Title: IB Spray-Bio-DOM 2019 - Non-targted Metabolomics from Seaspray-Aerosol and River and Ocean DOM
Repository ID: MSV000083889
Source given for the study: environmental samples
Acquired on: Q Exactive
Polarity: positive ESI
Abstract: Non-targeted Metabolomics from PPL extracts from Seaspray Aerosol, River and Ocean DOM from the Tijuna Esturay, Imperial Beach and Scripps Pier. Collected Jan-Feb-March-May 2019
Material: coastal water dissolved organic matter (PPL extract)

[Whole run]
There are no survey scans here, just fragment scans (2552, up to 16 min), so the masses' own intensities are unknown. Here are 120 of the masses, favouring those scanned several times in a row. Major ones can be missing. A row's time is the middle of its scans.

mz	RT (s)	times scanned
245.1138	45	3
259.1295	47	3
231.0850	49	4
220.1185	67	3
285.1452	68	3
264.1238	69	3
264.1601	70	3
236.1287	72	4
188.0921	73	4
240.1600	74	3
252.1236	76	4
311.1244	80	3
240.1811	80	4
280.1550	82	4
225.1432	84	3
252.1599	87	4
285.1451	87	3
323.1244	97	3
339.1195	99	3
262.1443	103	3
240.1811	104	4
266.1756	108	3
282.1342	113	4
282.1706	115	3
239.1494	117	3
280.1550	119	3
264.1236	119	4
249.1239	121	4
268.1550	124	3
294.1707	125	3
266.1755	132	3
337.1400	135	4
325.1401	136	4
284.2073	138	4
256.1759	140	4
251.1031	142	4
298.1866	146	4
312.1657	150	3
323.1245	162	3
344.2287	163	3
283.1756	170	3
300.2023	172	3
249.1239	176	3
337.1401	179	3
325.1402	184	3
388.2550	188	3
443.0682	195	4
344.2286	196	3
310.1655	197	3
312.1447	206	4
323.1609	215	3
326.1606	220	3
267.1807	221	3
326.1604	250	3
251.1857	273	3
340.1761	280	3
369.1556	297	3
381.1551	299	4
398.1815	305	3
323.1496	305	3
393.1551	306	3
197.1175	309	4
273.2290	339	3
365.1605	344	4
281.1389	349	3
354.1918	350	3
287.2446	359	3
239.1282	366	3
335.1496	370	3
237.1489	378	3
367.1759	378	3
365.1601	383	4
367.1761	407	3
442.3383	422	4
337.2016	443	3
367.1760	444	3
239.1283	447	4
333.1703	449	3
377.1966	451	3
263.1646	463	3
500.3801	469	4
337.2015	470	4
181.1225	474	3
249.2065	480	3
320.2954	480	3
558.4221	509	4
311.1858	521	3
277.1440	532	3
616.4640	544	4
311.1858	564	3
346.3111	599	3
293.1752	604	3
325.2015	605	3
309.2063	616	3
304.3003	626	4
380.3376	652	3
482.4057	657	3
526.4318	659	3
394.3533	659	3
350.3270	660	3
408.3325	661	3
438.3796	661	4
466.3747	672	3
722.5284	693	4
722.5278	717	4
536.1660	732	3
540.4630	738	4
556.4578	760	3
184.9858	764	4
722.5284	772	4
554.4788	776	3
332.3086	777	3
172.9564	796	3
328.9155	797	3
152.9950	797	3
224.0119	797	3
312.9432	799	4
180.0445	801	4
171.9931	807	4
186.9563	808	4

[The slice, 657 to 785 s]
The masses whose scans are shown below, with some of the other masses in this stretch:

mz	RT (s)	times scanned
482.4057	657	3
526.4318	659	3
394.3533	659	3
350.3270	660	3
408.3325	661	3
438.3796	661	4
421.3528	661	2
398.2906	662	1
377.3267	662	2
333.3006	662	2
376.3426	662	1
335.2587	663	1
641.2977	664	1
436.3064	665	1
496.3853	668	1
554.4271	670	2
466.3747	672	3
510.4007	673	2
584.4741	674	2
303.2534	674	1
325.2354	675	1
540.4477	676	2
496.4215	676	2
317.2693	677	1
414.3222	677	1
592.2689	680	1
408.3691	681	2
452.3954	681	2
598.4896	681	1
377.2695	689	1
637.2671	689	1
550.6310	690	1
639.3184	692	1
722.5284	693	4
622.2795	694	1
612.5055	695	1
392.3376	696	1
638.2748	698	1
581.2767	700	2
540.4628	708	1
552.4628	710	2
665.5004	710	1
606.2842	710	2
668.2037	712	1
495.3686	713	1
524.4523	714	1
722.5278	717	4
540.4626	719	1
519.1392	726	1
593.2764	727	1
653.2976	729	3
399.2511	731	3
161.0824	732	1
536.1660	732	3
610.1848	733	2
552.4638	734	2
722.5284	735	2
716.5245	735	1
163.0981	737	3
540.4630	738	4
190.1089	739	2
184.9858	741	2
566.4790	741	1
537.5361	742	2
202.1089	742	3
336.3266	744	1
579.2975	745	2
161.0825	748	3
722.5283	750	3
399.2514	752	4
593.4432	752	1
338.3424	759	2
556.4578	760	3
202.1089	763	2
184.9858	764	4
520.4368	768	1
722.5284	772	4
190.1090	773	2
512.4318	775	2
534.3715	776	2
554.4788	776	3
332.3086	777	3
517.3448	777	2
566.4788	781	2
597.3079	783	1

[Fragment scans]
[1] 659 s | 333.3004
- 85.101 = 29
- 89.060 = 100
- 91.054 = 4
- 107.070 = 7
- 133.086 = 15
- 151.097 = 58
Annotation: Fragments: 151.097 C6H15O4+, 107.070 C4H11O3+, 85.101 C6H13+. [M+H]+ of C19H40O4; a weak lead is 2-[2-(2-tridecoxyethoxy)ethoxy]ethanol, CCCCCCCCCCCCCOCCOCCOCCO or something close to it. Estimated probability 0.62. Class: Organooxygen compounds.

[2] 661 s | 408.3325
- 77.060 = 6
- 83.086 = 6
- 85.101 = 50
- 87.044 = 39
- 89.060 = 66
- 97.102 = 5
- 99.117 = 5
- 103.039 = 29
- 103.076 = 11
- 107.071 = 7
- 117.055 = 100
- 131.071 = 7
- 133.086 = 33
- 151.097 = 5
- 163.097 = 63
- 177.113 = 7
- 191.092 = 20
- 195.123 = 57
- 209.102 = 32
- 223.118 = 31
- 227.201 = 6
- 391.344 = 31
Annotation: Fragment formulas: 195.123 C8H19O5+, 163.097 C7H15O4+, 117.055 C5H9O3+, 85.101 C6H13+. [M+NH4]+ of C21H42O6; a weak lead is methyl 2-[2-[2-(2-dodecoxyethoxy)ethoxy]ethoxy]acetate, CCCCCCCCCCCCOCCOCCOCCOCC(=O)OC or something close to it. Estimated probability 0.66. Class: Carboxylic acids and derivatives.

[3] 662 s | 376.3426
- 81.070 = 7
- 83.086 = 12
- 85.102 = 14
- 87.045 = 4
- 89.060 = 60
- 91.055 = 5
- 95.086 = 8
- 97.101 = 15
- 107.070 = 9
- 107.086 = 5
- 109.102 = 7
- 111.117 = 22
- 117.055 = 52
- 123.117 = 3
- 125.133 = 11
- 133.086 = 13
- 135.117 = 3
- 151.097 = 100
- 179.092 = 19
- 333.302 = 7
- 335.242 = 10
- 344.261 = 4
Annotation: The ion is C21H46NO4+. This ion alone may not settle the call. Estimated probability 0.94.

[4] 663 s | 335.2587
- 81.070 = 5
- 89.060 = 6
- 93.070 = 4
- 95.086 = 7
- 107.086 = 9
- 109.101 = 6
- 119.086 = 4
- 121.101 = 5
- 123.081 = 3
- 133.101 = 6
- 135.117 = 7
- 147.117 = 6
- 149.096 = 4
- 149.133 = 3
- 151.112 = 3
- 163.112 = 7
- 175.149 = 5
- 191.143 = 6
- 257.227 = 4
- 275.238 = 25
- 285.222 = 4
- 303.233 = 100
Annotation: Fragment formulas: 303.233 C20H31O2+, 275.238 C19H31O+. Ion C21H35O3+, likely [M+H]+ of C21H34O3; structure open. Estimated probability 0.90.

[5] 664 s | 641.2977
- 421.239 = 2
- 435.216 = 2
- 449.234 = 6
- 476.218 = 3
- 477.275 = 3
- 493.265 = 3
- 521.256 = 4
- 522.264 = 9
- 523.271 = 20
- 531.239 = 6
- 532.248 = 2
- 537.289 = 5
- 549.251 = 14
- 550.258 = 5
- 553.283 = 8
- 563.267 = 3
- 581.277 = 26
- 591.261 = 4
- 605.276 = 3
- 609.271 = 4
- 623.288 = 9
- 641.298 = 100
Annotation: Assigned product ions: 581.277 C34H37N4O5+, 549.251 C33H33N4O4+. Ion C36H41N4O7+, likely [M+H]+ of C36H40N4O7; structure open. Estimated probability 0.87. Class: Tetrapyrroles and derivatives.

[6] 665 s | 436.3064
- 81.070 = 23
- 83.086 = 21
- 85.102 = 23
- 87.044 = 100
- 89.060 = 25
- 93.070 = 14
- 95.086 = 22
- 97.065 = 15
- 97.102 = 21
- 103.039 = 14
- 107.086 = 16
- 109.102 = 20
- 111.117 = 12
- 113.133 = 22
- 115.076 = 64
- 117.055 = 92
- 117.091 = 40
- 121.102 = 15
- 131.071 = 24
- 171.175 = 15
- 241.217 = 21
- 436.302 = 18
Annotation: Peaks explained: 117.055 C5H9O3+, 115.076 C6H11O2+, 87.044 C4H7O2+. Tentative composition C25H42NO5+. Estimated probability 0.89.

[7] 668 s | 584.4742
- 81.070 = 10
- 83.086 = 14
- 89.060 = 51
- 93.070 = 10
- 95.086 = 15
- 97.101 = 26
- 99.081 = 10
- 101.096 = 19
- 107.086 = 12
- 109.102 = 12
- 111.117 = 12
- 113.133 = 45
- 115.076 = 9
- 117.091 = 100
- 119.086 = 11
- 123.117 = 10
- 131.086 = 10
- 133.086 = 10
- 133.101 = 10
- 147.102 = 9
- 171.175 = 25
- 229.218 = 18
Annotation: Fragments: 117.091 C6H13O2+, 113.133 C8H17+, 89.060 C4H9O2+. Ion C30H66NO9+, likely [M+NH4]+ of C30H62O9; structure open. Estimated probability 0.94. Class: Organooxygen compounds.
Structure candidates for C30H62O9 [M+NH4]+, most likely first:
- 14% CCCCCCCCOCC(C)OCC(C)OCC(C)OCC(C)OCC(C)OCC(C)OCCOCCO (in silico)
- 86% something else

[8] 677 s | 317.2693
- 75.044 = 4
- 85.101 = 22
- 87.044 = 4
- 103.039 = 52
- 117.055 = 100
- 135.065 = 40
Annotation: Ion C18H37O4+, likely [M+H]+ of C18H36O4; structure open. Estimated probability 0.99.

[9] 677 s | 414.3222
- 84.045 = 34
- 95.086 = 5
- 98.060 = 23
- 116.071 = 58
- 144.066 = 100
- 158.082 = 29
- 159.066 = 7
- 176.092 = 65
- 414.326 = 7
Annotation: Fragments: 176.092 C7H14NO4+, 144.066 C6H10NO3+, 116.071 C5H10NO2+. Ion C23H44NO5+, likely [M+H]+ of C23H43NO5; structure open. Estimated probability 0.99. Class: Carboxylic acids and derivatives.

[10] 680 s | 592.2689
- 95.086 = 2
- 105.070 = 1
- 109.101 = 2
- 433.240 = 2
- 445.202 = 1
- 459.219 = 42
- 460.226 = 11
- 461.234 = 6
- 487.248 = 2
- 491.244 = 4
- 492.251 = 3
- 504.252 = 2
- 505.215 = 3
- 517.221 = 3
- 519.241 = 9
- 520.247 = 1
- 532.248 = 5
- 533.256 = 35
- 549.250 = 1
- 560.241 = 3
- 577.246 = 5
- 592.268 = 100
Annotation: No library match. Formula: undetermined. Precursor loses C2H4O2 to 532.248, C5H8O4 to 460.226.

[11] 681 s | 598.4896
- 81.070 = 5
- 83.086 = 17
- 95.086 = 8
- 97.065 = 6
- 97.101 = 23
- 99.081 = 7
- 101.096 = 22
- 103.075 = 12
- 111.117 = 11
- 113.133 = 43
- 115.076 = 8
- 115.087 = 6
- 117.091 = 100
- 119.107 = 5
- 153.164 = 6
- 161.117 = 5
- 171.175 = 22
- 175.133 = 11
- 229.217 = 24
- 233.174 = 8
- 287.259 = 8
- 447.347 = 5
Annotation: Assigned ions: 229.217 C14H29O2+, 171.175 C11H23O+, 117.091 C6H13O2+, 113.133 C8H17+, 101.096 C6H13O+, 97.101 C7H13+. Ion C31H68NO9+, likely [M+NH4]+ of C31H64O9; structure open. Estimated probability 0.93. Class: Organooxygen compounds.

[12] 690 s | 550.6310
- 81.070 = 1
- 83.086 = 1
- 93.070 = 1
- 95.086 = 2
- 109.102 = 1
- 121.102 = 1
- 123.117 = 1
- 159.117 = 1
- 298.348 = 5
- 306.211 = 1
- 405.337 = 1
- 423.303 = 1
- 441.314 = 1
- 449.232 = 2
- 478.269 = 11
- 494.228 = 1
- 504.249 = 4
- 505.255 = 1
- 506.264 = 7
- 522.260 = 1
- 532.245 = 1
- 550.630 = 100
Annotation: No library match. Formula: undetermined. Low-mass fragments fit 123.117 C9H15+, 109.102 C8H13+, 95.086 C7H11+, 83.086 C6H11+, 81.070 C6H9+.

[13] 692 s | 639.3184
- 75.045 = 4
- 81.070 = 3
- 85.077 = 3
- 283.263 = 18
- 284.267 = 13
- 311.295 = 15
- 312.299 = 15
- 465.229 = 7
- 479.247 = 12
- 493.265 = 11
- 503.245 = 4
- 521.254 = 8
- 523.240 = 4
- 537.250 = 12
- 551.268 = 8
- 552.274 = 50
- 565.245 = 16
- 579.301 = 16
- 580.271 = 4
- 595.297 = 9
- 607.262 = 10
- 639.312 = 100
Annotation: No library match. Formula: undetermined. Low-mass fragments fit 85.077 C4H9N2+, 81.070 C6H9+, 75.045 C3H7O2+.

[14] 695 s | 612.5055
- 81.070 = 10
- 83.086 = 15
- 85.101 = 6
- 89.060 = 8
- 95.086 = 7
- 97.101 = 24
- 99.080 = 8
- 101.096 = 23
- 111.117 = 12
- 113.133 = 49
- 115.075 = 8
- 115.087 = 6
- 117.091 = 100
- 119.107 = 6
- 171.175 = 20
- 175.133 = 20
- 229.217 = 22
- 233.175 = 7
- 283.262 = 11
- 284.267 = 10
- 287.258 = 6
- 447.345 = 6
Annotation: Fragment formulas: 117.091 C6H13O2+, 113.133 C8H17+, 97.101 C7H13+. Ion C32H70NO9+, likely [M+NH4]+ of C32H66O9; structure open. Estimated probability 0.92. Class: Organooxygen compounds.
Structure candidates for C32H66O9 [M+NH4]+, most likely first:
- 14% CCCCCCCCOCC(C)OCC(C)OCC(C)OCC(C)OCC(C)OCC(C)OCC(C)OCC(C)O (in silico)
- 86% something else

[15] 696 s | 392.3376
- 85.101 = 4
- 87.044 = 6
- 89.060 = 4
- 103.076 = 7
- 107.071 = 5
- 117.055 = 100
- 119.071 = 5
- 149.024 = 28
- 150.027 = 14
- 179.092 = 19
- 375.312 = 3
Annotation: Assigned ions: 179.092 C7H15O5+, 119.071 C5H11O3+, 117.055 C5H9O3+, 107.071 C4H11O3+, 103.076 C5H11O2+, 87.044 C4H7O2+. Ion C21H46NO5+, likely [M+NH4]+ of C21H42O5; structure open. Estimated probability 0.85.
Structure candidates for C21H42O5 [M+NH4]+, most likely first:
- 17% CCCCCCCCCCCCCCOCCOCCOCC(=O)OC (in silico)
- 83% something else

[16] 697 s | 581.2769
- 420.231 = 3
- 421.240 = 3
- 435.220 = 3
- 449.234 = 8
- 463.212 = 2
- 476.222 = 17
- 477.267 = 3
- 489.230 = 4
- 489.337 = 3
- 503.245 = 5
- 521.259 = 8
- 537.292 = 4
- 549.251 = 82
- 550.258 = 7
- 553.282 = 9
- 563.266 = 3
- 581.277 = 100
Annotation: Peaks explained: 553.282 C33H37N4O4+, 549.251 C33H33N4O4+. Ion C34H37N4O5+, likely [M+H]+ of C34H36N4O5; structure open. Estimated probability 0.94. Class: Tetrapyrroles and derivatives.
Structure candidates for C34H36N4O5 [M+H]+, most likely first:
- 33% C=CC1=C(C)c2cc3nc(c4c5[nH]c(cc6[nH]c(cc1n2)C(C)C6CC)c(C)c5C(=O)OC4=O)C(CCC(=O)OC)C3C
- 67% something else

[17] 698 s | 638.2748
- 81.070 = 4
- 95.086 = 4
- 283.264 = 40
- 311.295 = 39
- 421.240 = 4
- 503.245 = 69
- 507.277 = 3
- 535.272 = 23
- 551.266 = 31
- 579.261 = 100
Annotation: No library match. Tentative formulas, best first: C38H40NO8+ 0.10.

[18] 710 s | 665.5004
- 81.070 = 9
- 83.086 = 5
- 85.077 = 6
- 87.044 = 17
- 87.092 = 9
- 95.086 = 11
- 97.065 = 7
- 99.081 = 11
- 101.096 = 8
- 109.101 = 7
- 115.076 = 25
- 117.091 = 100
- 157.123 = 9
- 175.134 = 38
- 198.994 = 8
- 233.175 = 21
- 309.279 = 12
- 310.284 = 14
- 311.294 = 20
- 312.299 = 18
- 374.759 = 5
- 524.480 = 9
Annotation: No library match. Formula: undetermined. Low-mass fragments fit 117.091 C6H13O2+, 115.076 C6H11O2+, 99.081 C6H11O+, 95.086 C7H11+, 87.044 C4H7O2+.

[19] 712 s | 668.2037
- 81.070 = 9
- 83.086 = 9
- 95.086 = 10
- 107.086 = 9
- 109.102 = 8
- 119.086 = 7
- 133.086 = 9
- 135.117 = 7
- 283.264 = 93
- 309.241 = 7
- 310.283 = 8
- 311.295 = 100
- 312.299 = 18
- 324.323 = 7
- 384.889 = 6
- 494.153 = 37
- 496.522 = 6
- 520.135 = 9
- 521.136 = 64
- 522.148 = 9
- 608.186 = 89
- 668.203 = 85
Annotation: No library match. Formula: undetermined. Low-mass fragments fit 133.086 C6H13O3+, 107.086 C8H11+, 95.086 C7H11+, 83.086 C6H11+, 81.070 C6H9+.

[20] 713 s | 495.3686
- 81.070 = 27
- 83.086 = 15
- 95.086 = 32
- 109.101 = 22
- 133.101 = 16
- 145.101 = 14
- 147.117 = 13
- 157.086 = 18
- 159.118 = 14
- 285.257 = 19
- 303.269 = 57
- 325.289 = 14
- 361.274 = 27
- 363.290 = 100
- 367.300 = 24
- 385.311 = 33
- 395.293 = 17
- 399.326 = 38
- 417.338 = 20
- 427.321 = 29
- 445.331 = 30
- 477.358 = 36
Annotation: Peaks explained: 477.358 C29H49O5+, 399.326 C27H43O2+, 363.290 C23H39O3+, 303.269 C21H35O+. Ion C29H51O6+, likely [M+H]+ of C29H50O6; structure open. Estimated probability 0.95.

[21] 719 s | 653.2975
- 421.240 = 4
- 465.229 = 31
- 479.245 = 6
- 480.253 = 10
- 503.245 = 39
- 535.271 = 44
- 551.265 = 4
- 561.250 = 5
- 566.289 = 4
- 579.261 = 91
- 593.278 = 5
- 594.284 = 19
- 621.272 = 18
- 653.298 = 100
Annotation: Fragment formulas: 621.272 C36H37N4O6+, 593.278 C35H37N4O5+, 579.261 C34H35N4O5+, 479.245 C30H31N4O2+. Ion C37H41N4O7+, likely [M+H]+ of C37H40N4O7; structure open. Estimated probability 0.96. Class: Tetrapyrroles and derivatives.
Structure candidates for C37H40N4O7 [M+H]+, most likely first:
- 30% C=Cc1c(C)c2cc3nc(c4c5nc(cc6[nH]c(cc1[nH]2)c(C)c6CC)C(C)=C5C(=O)OC4(OC)C(=O)OC)C(CCC(=O)OC)C3C
- 24% C=Cc1c2[nH]c(c1C)C=C1N=C(C(=C(O)C(=O)OC)C3=NC(=CC4=NC(=C2)C(C)=C4CC)C(C)=C3C(=O)OC)C(CCC(=O)OC)C1C
- 3% CCC1=C(C=O)c2cc3[nH]c(cc4nc(c5c6[nH]c(cc1n2)c(C)c6C(=O)C5(OC)C(=O)OC)C(CCC(=O)OC)C4C)c(C)c3CC (in silico)
- 43% something else

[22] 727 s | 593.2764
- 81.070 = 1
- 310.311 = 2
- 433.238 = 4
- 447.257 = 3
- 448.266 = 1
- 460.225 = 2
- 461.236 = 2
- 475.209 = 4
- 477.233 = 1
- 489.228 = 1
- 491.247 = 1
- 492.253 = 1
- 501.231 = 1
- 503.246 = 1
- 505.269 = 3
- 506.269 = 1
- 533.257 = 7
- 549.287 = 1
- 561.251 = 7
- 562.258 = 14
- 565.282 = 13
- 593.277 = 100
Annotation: Peaks explained: 565.282 C34H37N4O4+, 561.251 C34H33N4O4+, 433.238 C28H33O4+. Ion C35H37N4O5+, likely [M+H]+ of C35H36N4O5; structure open. Estimated probability 0.81. Class: Tetrapyrroles and derivatives.

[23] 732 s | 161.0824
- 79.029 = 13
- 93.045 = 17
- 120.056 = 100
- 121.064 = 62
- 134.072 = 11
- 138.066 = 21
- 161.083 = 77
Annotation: Peaks explained: 120.056 C6H6N3+, 93.045 C5H5N2+, 79.029 C4H3N2+. The ion is C8H9N4+. Estimated probability 1.00.

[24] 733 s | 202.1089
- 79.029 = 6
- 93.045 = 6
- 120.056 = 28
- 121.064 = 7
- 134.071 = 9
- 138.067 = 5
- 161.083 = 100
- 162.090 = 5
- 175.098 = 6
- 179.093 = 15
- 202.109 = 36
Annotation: Peaks explained: 161.083 C8H9N4+, 134.071 C7H8N3+, 120.056 C6H6N3+. The ion is C10H12N5+. Estimated probability 0.99.

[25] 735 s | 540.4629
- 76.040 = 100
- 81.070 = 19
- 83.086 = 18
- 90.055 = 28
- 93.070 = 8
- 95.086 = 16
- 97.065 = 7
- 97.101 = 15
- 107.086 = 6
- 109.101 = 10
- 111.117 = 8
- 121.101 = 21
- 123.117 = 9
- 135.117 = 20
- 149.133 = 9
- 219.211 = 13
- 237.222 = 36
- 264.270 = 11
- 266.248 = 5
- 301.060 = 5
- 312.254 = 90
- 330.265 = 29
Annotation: Fragment formulas: 330.265 C18H36NO4+, 312.254 C18H34NO3+, 237.222 C16H29O+, 76.040 C2H6NO2+. The ion is C32H62NO5+. Estimated probability 1.00. Class: Carboxylic acids and derivatives.

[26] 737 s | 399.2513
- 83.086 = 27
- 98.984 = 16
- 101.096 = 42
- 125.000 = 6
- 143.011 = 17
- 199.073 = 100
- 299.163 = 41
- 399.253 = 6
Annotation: Fragments: 299.163 C12H28O6P+, 199.073 C6H16O5P+, 101.096 C6H13O+. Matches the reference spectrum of Tri(butoxyethyl)phosphate. Formula C18H39O7P, ion [M+H]+, structure CCCCOCCOP(=O)(OCCOCCCC)OCCOCCCC. Regioisomers cannot be ruled out by MS2. Compound class: Organic acids and derivatives > Organic phosphoric acids and derivatives.

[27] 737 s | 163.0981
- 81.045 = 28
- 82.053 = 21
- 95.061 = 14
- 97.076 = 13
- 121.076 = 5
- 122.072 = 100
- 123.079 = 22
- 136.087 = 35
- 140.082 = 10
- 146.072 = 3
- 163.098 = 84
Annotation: Assigned product ions: 136.087 C7H10N3+, 122.072 C6H8N3+, 81.045 C4H5N2+. The ion is C8H11N4+. Estimated probability 1.00.

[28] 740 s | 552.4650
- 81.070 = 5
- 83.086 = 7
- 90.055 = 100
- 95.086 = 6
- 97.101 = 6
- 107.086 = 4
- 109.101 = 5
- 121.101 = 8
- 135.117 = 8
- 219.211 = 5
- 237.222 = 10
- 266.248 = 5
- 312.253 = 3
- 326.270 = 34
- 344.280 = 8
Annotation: Assigned product ions: 326.270 C19H36NO3+, 90.055 C3H8NO2+. Ion C33H62NO5+, likely [M+H]+ of C33H61NO5; structure open. Estimated probability 0.98. Class: Carboxylic acids and derivatives.
Structure candidates for C33H61NO5 [M+H]+, most likely first:
- 10% COC(=O)CNC(=O)CC(CCCCCCCCCCC(C)C)OC(=O)CCC=CCCCCCCC(C)C (in silico)
- 3% COC(=O)CNC(=O)CC(CCCCCCCCCC(C)C)OC(=O)CCC=CCCCCCCCC(C)C (in silico)
- 87% something else

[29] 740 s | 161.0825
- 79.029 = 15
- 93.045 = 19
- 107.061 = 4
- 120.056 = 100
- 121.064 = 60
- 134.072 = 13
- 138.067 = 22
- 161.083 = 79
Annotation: Fragment formulas: 120.056 C6H6N3+, 93.045 C5H5N2+. The ion is C8H9N4+. Estimated probability 1.00.

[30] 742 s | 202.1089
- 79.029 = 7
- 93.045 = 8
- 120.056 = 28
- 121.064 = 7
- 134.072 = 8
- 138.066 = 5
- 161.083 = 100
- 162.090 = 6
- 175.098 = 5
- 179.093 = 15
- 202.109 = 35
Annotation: Fragments: 161.083 C8H9N4+, 120.056 C6H6N3+. The ion is C10H12N5+. Estimated probability 0.99.

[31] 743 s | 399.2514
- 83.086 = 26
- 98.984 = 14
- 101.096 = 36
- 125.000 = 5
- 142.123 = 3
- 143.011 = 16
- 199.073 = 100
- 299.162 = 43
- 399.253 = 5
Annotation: [M+H]+ of Tri(butoxyethyl)phosphate (C18H39O7P); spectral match. CCCCOCCOP(=O)(OCCOCCCC)OCCOCCCC. Compound class: Organic acids and derivatives > Organic phosphoric acids and derivatives.

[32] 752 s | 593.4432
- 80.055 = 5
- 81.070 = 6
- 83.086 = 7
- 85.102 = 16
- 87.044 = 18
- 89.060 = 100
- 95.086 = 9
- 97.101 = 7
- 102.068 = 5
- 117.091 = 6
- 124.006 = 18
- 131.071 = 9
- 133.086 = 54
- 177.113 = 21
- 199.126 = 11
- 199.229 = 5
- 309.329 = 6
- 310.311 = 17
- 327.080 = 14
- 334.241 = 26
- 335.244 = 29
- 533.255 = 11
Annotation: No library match. Tentative formulas, best first: C35H61O7+ 0.28. Low-mass fragments fit 133.086 C6H13O3+, 95.086 C7H11+, 89.060 C4H9O2+, 87.044 C4H7O2+, 85.102 C6H13+. Commonly read as 133.086 (polyethylene glycol unit), 89.060 (polyethylene glycol unit), though other structures fit.

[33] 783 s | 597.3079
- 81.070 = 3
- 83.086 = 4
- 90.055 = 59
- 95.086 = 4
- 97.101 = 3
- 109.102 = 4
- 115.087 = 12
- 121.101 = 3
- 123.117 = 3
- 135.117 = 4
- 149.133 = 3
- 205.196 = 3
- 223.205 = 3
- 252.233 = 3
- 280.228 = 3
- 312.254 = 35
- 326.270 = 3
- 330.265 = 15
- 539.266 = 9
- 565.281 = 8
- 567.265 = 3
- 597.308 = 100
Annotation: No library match. Tentative formulas, best first: C35H41N4O5+ 0.14. Precursor loses CH4O to 565.281. Low-mass fragments fit 135.117 C10H15+, 115.087 C5H11N2O+, 95.086 C7H11+, 90.055 C3H8NO2+, 83.086 C6H11+.

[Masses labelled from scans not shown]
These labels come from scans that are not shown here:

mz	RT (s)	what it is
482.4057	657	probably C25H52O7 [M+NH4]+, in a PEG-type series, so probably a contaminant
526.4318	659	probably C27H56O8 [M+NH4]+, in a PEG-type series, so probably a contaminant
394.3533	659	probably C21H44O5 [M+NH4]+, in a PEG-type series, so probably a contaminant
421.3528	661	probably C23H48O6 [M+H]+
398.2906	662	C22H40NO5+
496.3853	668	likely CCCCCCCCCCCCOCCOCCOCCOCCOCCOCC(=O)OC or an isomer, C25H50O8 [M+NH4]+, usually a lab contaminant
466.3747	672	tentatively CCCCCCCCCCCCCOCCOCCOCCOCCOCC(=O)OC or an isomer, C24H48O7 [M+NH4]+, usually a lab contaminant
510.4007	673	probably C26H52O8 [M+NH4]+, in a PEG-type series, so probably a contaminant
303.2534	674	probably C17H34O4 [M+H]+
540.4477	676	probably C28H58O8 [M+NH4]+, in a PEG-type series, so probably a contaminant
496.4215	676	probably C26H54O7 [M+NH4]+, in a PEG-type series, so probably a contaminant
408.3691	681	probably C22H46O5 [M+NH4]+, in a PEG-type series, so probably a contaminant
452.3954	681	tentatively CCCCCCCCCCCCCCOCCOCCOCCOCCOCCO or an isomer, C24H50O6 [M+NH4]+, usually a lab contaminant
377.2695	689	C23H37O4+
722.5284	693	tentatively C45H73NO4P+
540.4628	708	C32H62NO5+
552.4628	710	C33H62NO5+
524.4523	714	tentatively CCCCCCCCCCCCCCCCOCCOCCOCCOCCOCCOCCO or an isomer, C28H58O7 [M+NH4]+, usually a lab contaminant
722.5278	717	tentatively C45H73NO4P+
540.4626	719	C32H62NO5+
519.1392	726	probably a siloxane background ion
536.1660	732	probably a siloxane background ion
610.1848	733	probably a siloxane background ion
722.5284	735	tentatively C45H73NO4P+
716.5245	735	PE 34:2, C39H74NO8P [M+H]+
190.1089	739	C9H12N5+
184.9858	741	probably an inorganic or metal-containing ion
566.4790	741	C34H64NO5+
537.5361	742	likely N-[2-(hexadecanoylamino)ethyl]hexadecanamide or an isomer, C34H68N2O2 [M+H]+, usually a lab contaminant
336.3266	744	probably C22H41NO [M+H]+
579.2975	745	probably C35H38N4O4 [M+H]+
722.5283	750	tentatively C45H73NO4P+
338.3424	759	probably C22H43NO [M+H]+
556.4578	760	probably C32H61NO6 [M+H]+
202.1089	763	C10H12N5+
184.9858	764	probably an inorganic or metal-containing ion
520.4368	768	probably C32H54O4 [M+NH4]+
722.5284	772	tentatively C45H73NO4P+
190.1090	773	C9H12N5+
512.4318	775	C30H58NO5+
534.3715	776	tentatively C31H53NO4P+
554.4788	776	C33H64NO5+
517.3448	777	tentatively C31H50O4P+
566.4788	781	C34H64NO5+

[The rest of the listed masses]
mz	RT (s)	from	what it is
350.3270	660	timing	probably [M+NH4]+ of the molecule that gives 333.3006 (tentatively 2-[2-(2-tridecoxyethoxy)ethoxy]ethanol or an isomer), usually a lab contaminant
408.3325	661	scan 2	tentatively methyl 2-[2-[2-(2-dodecoxyethoxy)ethoxy]ethoxy]acetate or an isomer, C21H42O6 [M+NH4]+, usually a lab contaminant
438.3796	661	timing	probably [M+NH4]+ of the molecule that gives 421.3528 (C23H48O6)
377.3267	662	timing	probably [M+H]+ of the molecule that gives 394.3533 (C21H44O5), in a PEG-type series, so probably a contaminant
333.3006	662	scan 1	tentatively 2-[2-(2-tridecoxyethoxy)ethoxy]ethanol or an isomer, C19H40O4 [M+H]+, usually a lab contaminant
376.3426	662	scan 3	probably C21H46NO4+
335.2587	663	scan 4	probably C21H34O3 [M+H]+
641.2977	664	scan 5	probably C36H40N4O7 [M+H]+
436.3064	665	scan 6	tentatively C25H42NO5+
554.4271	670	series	likely an ethoxylated polymer, one of a series 44.026 Da apart in neutral mass
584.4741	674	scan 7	probably C30H62O9 [M+NH4]+, in a PEG-type series, so probably a contaminant
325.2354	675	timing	probably [M+Na]+ of the molecule that gives 303.2534 (C17H34O4)
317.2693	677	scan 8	probably C18H36O4 [M+H]+
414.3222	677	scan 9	probably C23H43NO5 [M+H]+
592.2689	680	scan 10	unlabelled
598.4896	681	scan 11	probably C31H64O9 [M+NH4]+
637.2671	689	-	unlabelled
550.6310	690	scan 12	unlabelled
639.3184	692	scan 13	unlabelled
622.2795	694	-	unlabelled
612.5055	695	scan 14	probably C32H66O9 [M+NH4]+
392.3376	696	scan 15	probably C21H42O5 [M+NH4]+
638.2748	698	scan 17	unlabelled
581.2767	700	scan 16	probably C34H36N4O5 [M+H]+
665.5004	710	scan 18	unlabelled
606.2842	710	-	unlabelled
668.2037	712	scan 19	unlabelled
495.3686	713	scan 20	probably C29H50O6 [M+H]+
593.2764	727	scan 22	probably C35H36N4O5 [M+H]+
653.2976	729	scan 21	probably C37H40N4O7 [M+H]+
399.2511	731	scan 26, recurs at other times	putatively Tri(butoxyethyl)phosphate, C18H39O7P [M+H]+, usually a lab contaminant (perhaps background, or a peak's tail)
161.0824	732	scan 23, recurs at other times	C8H9N4+ (perhaps background, or a peak's tail)
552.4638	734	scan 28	probably C33H61NO5 [M+H]+
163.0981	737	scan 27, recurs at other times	C8H11N4+ (perhaps background, or a peak's tail)
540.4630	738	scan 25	C32H62NO5+
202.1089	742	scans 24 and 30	C10H12N5+
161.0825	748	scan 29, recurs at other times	C8H9N4+ (perhaps background, or a peak's tail)
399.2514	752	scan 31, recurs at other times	putatively Tri(butoxyethyl)phosphate, C18H39O7P [M+H]+, usually a lab contaminant (perhaps background, or a peak's tail)
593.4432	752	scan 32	unlabelled
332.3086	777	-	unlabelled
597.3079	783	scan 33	unlabelled

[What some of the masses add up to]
- At 659 s, 2 masses probably come from one molecule, C21H44O5, in a PEG-type series, so probably a contaminant: 394.3533 [M+NH4]+ and 377.3267 [M+H]+.
- At 661 s, 2 masses probably come from one molecule, C23H48O6: 421.3528 [M+H]+ and 438.3796 [M+NH4]+.
- At 662 s, 2 masses probably come from one molecule, tentatively 2-[2-(2-tridecoxyethoxy)ethoxy]ethanol or an isomer (C19H40O4), usually a lab contaminant: 333.3006 [M+H]+ and 350.3270 [M+NH4]+.
- At 674 s, 2 masses probably come from one molecule, C17H34O4: 303.2534 [M+H]+ and 325.2354 [M+Na]+.